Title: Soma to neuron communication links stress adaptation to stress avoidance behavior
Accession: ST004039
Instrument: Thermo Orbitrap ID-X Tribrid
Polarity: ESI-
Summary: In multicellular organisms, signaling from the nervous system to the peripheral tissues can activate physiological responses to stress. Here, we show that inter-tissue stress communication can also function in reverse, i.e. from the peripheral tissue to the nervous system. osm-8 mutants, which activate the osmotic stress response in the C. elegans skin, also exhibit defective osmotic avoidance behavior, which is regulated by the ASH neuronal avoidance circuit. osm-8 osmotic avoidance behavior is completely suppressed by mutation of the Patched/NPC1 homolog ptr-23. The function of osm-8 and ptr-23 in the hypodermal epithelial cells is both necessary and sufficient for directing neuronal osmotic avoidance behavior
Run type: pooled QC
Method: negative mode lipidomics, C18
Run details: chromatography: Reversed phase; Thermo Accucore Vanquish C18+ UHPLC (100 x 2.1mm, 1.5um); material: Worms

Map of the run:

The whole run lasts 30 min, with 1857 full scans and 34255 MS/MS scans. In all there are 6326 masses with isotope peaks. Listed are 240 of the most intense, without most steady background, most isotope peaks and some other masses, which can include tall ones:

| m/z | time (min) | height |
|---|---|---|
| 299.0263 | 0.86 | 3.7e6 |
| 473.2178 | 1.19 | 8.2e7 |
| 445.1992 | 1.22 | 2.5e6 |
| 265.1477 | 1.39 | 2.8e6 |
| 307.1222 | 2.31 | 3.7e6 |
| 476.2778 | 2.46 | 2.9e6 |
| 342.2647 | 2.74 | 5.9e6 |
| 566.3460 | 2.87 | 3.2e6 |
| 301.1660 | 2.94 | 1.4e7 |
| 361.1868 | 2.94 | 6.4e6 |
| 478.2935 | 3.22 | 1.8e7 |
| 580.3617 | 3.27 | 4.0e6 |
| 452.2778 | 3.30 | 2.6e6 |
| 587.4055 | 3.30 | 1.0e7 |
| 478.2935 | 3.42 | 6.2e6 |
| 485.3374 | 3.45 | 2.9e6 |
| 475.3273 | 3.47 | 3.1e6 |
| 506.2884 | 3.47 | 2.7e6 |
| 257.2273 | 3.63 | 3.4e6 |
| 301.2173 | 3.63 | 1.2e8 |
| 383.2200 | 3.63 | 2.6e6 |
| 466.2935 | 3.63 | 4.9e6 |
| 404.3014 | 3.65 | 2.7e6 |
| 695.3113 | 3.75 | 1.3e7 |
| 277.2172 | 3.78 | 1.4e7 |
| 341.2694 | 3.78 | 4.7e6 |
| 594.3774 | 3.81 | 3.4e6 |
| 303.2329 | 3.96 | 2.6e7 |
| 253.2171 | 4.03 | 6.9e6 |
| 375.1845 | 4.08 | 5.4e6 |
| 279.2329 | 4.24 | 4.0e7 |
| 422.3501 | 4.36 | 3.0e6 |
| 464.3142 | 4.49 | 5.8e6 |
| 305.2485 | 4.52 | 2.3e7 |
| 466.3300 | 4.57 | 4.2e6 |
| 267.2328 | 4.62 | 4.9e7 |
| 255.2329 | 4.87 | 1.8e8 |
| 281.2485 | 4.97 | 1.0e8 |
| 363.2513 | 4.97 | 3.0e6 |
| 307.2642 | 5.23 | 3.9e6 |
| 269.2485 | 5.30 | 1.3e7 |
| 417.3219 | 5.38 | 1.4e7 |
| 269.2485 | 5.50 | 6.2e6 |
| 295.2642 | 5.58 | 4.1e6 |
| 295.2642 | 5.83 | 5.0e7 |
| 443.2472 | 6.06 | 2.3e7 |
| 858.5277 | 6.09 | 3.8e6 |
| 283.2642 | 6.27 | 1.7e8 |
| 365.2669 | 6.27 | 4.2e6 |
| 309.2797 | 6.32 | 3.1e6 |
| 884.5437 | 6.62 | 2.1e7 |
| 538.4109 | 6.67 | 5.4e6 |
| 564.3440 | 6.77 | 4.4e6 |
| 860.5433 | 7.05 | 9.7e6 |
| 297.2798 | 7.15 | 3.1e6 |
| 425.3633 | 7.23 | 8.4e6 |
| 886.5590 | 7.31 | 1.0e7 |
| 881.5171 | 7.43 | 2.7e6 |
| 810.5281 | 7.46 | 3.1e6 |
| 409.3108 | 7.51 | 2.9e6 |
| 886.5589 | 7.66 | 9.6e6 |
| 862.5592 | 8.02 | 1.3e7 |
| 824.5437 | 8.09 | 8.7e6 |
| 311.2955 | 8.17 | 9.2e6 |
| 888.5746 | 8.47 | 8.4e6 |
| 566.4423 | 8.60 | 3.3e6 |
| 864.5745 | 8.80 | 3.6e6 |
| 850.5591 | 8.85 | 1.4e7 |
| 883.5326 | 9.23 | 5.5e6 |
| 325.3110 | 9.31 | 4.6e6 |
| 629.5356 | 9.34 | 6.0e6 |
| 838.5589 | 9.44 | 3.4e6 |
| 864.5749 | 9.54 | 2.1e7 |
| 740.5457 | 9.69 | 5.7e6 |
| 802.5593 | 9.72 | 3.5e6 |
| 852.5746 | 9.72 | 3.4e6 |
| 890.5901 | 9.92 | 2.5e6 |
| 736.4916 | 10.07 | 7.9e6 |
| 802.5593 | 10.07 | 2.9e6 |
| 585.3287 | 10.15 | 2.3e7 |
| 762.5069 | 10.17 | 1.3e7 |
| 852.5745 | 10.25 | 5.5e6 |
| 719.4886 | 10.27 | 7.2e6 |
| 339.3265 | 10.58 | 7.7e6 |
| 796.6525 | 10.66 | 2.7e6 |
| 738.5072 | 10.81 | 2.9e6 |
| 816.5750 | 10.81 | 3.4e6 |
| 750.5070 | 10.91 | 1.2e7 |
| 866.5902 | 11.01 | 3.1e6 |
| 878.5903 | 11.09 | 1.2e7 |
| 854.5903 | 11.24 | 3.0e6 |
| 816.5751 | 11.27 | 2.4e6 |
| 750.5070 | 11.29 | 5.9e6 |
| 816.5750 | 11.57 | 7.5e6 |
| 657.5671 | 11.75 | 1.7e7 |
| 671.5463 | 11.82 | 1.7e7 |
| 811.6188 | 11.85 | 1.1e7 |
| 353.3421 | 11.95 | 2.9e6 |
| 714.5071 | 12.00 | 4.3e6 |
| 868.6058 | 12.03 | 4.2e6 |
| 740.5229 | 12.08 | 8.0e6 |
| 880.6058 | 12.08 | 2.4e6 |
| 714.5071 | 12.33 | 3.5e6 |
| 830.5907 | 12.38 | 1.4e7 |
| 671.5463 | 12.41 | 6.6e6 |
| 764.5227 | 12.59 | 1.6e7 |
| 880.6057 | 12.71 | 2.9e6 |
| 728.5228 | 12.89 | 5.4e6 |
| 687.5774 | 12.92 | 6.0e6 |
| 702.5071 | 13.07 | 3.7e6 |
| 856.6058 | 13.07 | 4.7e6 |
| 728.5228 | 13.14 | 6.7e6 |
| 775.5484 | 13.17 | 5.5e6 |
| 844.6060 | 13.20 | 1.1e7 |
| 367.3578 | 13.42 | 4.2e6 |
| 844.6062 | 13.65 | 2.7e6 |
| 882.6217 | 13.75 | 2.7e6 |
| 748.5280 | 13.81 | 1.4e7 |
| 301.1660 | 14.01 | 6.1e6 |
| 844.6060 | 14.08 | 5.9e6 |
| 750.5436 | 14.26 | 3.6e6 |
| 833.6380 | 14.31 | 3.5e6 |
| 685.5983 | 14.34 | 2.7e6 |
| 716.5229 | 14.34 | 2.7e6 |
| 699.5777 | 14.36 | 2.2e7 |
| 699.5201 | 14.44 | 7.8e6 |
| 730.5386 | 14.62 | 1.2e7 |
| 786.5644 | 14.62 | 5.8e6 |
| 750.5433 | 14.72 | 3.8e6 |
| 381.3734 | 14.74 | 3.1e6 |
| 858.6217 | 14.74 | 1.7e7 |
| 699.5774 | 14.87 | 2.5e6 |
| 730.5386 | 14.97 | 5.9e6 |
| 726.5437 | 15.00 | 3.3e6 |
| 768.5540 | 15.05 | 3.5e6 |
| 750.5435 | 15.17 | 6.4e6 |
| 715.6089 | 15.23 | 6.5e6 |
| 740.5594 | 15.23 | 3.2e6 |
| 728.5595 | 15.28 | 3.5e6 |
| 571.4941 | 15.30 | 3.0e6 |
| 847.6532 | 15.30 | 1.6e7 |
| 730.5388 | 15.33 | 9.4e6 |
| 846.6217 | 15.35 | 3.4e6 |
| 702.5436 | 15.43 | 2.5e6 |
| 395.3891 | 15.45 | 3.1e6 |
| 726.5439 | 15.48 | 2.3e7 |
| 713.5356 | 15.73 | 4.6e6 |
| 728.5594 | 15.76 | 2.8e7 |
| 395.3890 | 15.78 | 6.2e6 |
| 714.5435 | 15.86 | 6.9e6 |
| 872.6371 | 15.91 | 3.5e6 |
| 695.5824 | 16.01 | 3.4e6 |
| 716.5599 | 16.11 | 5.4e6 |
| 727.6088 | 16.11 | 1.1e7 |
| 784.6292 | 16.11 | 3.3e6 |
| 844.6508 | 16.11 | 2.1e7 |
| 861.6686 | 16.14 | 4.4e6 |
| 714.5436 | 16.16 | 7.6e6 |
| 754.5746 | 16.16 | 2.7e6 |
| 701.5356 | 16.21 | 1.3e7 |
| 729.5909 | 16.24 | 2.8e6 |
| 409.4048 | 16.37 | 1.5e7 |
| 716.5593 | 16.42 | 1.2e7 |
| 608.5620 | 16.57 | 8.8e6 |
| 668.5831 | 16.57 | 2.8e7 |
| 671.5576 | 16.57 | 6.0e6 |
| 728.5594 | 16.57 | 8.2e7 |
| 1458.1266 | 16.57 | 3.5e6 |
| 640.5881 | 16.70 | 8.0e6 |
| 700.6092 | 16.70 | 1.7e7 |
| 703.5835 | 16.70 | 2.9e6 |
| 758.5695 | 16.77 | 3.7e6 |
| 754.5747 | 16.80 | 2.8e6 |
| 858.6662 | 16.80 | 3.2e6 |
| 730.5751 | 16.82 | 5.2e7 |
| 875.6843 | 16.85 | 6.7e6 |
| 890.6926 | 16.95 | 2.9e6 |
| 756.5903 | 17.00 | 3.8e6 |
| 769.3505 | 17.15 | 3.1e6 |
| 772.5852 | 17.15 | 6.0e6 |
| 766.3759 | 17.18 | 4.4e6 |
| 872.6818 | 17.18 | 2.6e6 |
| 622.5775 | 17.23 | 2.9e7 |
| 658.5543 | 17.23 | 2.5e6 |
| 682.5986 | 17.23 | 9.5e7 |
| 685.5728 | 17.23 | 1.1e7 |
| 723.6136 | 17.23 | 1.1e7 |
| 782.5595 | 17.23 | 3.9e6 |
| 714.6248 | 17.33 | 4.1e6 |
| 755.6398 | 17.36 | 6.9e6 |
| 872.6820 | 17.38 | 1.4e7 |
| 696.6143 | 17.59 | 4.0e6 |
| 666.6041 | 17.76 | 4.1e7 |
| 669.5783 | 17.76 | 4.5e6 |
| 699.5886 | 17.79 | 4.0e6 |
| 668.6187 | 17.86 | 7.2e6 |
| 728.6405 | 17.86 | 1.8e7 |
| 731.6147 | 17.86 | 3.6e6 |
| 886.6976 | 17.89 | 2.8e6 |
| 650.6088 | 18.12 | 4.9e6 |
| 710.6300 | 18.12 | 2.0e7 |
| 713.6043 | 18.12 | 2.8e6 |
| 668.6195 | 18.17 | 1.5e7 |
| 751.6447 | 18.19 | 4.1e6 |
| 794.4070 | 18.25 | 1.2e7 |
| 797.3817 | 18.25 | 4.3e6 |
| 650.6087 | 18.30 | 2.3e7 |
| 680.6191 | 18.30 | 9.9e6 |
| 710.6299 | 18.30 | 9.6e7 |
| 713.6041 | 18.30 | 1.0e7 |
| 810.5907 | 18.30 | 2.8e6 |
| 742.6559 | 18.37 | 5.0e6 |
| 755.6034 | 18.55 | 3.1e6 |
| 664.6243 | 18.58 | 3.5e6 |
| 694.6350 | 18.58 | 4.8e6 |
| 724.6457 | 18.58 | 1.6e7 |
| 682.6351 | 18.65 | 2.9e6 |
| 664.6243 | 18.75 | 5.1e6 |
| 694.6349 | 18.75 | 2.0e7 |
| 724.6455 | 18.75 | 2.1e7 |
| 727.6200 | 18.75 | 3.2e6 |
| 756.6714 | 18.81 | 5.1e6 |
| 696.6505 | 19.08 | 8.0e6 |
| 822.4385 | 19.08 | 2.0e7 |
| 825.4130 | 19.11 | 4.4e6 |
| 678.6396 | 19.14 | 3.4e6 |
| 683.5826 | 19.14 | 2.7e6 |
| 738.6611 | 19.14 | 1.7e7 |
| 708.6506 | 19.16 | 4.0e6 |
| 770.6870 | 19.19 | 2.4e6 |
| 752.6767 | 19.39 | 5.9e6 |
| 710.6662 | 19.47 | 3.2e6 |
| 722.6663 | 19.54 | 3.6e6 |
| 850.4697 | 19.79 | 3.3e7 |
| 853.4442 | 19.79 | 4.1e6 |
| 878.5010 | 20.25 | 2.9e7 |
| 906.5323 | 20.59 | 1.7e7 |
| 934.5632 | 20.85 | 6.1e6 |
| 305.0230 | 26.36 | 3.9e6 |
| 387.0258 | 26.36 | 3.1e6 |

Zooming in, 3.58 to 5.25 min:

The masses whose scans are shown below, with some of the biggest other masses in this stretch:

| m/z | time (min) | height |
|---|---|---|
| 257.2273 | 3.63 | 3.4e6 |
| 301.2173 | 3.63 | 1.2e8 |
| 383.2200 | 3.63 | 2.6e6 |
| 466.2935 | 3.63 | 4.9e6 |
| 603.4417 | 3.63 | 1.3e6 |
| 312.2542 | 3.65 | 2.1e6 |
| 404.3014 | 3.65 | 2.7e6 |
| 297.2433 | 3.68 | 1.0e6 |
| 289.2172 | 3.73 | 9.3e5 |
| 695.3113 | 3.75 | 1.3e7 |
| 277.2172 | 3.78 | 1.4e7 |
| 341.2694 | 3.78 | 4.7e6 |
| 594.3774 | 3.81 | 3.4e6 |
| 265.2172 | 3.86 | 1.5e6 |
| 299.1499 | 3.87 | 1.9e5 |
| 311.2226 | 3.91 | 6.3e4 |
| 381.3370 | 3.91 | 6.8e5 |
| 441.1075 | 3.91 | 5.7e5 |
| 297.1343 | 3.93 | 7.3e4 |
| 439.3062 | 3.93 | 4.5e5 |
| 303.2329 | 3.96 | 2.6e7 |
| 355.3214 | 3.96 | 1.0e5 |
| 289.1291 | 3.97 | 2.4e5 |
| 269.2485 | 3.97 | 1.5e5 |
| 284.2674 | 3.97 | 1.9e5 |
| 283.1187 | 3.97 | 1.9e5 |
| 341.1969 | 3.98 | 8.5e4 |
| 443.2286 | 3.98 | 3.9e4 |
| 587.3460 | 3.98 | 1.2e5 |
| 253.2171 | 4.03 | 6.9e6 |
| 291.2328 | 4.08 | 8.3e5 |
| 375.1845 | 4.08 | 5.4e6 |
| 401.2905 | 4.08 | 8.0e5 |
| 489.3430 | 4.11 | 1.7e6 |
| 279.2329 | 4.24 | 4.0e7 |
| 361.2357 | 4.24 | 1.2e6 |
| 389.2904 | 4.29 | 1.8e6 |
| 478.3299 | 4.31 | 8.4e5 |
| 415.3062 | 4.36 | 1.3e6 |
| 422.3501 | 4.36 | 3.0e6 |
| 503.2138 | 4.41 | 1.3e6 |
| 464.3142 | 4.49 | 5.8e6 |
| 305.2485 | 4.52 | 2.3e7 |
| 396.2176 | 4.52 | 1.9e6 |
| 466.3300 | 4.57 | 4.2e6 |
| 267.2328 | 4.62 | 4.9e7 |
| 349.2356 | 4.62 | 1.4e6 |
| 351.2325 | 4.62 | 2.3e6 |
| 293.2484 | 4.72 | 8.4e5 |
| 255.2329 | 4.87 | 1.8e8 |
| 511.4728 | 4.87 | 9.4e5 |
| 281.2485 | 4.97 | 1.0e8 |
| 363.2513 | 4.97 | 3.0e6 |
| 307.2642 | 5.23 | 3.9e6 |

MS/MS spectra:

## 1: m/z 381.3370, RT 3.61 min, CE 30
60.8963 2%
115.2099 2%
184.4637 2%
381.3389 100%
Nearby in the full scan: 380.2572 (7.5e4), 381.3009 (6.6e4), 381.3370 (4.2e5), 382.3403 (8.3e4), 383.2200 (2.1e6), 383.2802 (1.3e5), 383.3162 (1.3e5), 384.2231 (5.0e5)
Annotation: Ion formula probably C24H45O3-. A better scan would help confirm this.

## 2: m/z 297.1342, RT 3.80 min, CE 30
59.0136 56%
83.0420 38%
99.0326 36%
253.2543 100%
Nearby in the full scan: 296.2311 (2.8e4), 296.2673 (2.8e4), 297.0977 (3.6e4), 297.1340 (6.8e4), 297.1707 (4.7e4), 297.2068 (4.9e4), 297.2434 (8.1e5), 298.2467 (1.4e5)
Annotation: Ion formula probably C15H21O6-. This ion alone may not settle the call. The spectrum may be mixed.

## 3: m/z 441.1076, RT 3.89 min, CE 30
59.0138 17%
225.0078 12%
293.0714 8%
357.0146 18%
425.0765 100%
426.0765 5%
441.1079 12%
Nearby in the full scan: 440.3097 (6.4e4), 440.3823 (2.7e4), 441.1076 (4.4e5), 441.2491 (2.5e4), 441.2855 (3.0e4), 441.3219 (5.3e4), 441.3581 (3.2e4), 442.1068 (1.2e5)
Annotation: Ranked ion formulas (unconfirmed): C17H21N4O8S-, score 0.40. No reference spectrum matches.

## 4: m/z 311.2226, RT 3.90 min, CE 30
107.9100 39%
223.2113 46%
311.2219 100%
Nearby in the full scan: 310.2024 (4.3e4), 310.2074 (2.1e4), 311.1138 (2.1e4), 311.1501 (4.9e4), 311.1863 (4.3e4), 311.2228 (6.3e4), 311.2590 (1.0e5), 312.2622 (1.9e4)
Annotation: Ion formula probably C18H31O4-. A better scan would help confirm this. The spectrum may be mixed.

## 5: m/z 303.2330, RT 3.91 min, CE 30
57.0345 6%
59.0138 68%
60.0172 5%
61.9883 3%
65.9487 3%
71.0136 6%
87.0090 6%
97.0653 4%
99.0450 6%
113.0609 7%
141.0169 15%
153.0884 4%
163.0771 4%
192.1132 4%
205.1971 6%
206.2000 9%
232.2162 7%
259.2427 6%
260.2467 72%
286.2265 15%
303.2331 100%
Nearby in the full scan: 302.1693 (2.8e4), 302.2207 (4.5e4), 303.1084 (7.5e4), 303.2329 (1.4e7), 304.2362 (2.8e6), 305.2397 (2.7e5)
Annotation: Likely formula C20H32O2 ([M-H]-, ion C20H31O2-).

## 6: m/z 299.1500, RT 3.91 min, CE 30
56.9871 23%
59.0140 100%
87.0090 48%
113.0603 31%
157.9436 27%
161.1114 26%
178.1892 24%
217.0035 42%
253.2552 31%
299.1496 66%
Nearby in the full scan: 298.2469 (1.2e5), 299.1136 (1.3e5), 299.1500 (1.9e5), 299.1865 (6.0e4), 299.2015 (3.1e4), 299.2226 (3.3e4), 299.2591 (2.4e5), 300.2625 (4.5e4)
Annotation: Ion formula probably C15H23O6-. This ion alone may not settle the call. The spectrum may be mixed.
Assigned peaks: 59.0140 C2H3O2- | 87.0090 C3H3O3- | 113.0603 C6H9O2- loss of C9H14O4 | 299.1496 C15H23O6- precursor

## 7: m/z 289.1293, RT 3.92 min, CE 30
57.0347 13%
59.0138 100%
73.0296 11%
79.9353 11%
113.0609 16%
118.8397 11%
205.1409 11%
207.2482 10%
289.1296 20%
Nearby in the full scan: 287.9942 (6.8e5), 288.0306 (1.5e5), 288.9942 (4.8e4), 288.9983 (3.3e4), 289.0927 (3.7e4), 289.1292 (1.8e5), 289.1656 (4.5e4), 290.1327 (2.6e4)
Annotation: Ion formula probably C13H21O7-. The spectrum may be mixed.
Assigned peaks: 57.0347 C3H5O- | 59.0138 C2H3O2- | 73.0296 C3H5O2- | 113.0609 C6H9O2- loss of C7H12O5 | 289.1296 C13H21O7- precursor

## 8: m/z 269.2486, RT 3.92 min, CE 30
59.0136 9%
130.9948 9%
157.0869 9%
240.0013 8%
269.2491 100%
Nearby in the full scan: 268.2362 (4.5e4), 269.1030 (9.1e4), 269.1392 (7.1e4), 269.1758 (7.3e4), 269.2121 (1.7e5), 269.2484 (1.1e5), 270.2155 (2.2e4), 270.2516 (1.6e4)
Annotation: Ion formula probably C17H33O2-. A better scan would help confirm this. The spectrum may be mixed.

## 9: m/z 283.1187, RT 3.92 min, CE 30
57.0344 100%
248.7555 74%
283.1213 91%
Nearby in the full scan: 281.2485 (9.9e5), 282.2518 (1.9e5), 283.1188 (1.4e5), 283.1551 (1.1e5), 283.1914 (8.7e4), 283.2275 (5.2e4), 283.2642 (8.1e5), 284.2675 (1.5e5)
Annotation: The ion is C14H19O6-. A better scan would help confirm this. The spectrum may be mixed.
Assigned peaks: 57.0344 C3H5O- | 283.1213 C14H19O6- precursor

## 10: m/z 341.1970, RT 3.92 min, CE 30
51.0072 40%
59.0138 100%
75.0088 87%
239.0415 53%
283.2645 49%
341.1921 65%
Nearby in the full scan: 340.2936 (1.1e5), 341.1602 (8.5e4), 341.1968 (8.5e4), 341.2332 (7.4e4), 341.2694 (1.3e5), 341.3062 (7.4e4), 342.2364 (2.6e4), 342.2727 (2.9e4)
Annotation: Ion formula probably C18H29O6-. A better scan would help confirm this. The spectrum may be mixed.
Assigned peaks: 59.0138 C2H3O2- | 75.0088 C2H3O3-

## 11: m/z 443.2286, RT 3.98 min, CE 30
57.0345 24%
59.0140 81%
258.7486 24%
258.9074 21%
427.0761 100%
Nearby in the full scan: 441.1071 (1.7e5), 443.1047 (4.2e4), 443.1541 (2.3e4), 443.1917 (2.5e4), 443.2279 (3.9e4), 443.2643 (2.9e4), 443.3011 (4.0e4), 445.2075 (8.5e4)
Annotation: Formula: undetermined. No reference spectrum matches. The spectrum may be mixed.

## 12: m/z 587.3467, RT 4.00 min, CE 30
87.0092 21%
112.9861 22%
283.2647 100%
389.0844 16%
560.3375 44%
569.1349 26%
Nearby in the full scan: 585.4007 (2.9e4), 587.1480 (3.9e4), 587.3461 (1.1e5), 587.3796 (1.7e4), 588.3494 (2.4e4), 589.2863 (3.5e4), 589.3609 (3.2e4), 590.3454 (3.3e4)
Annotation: Mass differences fit HCN to 560.3375. Formula: undetermined. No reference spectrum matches.

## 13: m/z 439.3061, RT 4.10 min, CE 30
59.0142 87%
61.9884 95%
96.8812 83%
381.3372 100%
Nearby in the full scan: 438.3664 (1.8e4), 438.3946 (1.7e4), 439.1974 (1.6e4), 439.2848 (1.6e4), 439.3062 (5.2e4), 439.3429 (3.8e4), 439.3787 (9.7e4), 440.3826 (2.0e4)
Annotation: Ion formula probably C25H43O6-. A better scan would help confirm this. The spectrum may be mixed.

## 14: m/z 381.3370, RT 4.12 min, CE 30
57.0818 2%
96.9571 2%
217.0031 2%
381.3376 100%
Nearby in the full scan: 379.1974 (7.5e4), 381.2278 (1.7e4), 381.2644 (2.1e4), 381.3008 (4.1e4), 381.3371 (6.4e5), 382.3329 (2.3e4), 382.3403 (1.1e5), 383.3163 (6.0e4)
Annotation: The ion is C24H45O3-. A better scan would help confirm this.

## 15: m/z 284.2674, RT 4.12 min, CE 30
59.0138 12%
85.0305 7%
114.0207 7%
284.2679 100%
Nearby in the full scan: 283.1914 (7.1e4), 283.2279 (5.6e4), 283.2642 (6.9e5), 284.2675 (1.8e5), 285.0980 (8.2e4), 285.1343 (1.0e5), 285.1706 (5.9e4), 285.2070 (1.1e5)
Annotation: The ion is C18H35O2-. The selected precursor is its M+1 isotope peak.

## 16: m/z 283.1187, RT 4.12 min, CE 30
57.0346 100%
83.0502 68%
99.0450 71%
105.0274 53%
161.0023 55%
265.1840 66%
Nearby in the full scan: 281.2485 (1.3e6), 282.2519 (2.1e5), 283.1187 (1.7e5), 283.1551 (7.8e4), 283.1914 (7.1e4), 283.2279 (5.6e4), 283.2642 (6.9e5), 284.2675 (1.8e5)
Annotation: The ion is C14H19O6-. A better scan would help confirm this. The spectrum may be mixed.
Assigned peaks: 57.0346 C3H5O- | 83.0502 C5H7O- | 99.0450 C5H7O2- loss of C9H12O4

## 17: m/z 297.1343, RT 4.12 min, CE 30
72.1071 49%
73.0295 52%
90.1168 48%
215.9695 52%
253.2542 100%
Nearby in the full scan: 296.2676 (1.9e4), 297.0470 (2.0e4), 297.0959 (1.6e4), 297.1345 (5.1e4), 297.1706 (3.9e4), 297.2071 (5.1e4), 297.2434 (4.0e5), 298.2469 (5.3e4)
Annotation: Ion formula probably C15H21O6-. A better scan would help confirm this. The spectrum may be mixed.

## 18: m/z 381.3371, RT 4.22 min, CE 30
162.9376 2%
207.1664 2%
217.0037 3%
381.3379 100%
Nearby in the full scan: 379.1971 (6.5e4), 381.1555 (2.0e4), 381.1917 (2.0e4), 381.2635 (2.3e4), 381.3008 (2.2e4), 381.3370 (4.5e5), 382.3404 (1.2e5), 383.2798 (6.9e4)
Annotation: Ion formula probably C24H45O3-. A better scan would help confirm this.

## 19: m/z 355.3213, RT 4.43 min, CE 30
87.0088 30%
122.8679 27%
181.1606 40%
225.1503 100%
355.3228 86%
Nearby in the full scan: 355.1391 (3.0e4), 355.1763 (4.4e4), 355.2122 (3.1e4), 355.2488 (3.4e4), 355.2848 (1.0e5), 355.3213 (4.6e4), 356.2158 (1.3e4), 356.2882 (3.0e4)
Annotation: Ion formula probably C22H43O3-. The spectrum may be mixed.

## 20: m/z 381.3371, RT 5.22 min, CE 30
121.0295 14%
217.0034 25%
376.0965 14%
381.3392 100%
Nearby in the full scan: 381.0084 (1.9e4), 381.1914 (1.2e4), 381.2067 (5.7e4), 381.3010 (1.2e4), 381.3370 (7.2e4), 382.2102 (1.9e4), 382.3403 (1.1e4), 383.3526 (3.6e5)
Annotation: Ion formula probably C24H45O3-. A better scan would help confirm this. The spectrum may be mixed.

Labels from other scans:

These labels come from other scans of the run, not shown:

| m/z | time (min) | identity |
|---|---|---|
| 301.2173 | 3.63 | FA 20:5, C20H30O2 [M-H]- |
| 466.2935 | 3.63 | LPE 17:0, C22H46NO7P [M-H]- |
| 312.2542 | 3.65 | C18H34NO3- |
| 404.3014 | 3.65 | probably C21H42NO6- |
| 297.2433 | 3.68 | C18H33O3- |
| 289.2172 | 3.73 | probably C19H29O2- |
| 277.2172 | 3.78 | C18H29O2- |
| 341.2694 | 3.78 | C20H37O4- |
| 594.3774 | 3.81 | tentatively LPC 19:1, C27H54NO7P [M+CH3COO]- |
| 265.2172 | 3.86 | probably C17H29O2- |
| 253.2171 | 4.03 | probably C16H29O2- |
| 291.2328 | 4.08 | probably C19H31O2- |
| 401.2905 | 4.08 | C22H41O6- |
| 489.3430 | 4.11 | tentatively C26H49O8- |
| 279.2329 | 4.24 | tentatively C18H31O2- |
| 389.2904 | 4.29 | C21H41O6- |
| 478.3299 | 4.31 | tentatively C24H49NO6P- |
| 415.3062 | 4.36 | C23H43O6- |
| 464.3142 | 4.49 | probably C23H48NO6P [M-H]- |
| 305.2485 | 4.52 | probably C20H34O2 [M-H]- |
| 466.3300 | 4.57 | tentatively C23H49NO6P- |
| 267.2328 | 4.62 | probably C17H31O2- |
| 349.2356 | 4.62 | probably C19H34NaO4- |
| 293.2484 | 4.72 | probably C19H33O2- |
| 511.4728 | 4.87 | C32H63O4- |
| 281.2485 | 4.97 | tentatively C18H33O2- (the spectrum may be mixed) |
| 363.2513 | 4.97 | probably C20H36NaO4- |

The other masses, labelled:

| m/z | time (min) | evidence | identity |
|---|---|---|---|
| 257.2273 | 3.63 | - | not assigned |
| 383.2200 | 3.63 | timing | probably [M-H+CH3COONa]- of the molecule that gives 301.2173 (FA 20:5) |
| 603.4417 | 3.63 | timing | probably [2M-H]- of the molecule that gives 301.2173 (FA 20:5) |
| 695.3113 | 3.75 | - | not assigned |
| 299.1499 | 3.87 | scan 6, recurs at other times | tentatively C15H23O6- (the spectrum may be mixed) (perhaps background, or a peak's tail) |
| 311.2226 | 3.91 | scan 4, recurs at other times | tentatively C18H31O4- (the spectrum may be mixed) (perhaps background, or a peak's tail) |
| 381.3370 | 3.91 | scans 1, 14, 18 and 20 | tentatively C24H45O3- |
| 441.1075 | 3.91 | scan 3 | not assigned |
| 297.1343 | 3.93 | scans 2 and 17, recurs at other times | tentatively C15H21O6- (the spectrum may be mixed) (perhaps background, or a peak's tail) |
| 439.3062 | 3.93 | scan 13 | tentatively C25H43O6- (the spectrum may be mixed) |
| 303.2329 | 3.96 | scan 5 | probably C20H32O2 [M-H]- |
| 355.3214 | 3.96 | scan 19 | tentatively C22H43O3- (the spectrum may be mixed) |
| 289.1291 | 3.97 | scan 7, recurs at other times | tentatively C13H21O7- (the spectrum may be mixed) (perhaps background, or a peak's tail) |
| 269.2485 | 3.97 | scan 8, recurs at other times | tentatively C17H33O2- (the spectrum may be mixed) (perhaps background, or a peak's tail) |
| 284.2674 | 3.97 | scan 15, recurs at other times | perhaps an isotope peak of C18H35O2- (perhaps background, or a peak's tail) |
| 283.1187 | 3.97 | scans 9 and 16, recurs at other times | probably C14H19O6- (the spectrum may be mixed) (perhaps background, or a peak's tail) |
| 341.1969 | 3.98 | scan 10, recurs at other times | tentatively C18H29O6- (the spectrum may be mixed) (perhaps background, or a peak's tail) |
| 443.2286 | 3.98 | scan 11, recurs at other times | not assigned (perhaps background, or a peak's tail) |
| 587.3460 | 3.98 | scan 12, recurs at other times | not assigned (perhaps background, or a peak's tail) |
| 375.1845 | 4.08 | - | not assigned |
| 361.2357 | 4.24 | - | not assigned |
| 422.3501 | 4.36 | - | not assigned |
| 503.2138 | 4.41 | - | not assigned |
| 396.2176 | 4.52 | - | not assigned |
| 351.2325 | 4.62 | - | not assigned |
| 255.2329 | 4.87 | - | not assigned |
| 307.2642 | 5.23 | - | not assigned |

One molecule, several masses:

- At 3.63 min, 3 masses probably come from one molecule, FA 20:5 (C20H30O2): 301.2173 [M-H]-, 383.2200 [M-H+CH3COONa]- and 603.4417 [2M-H]-.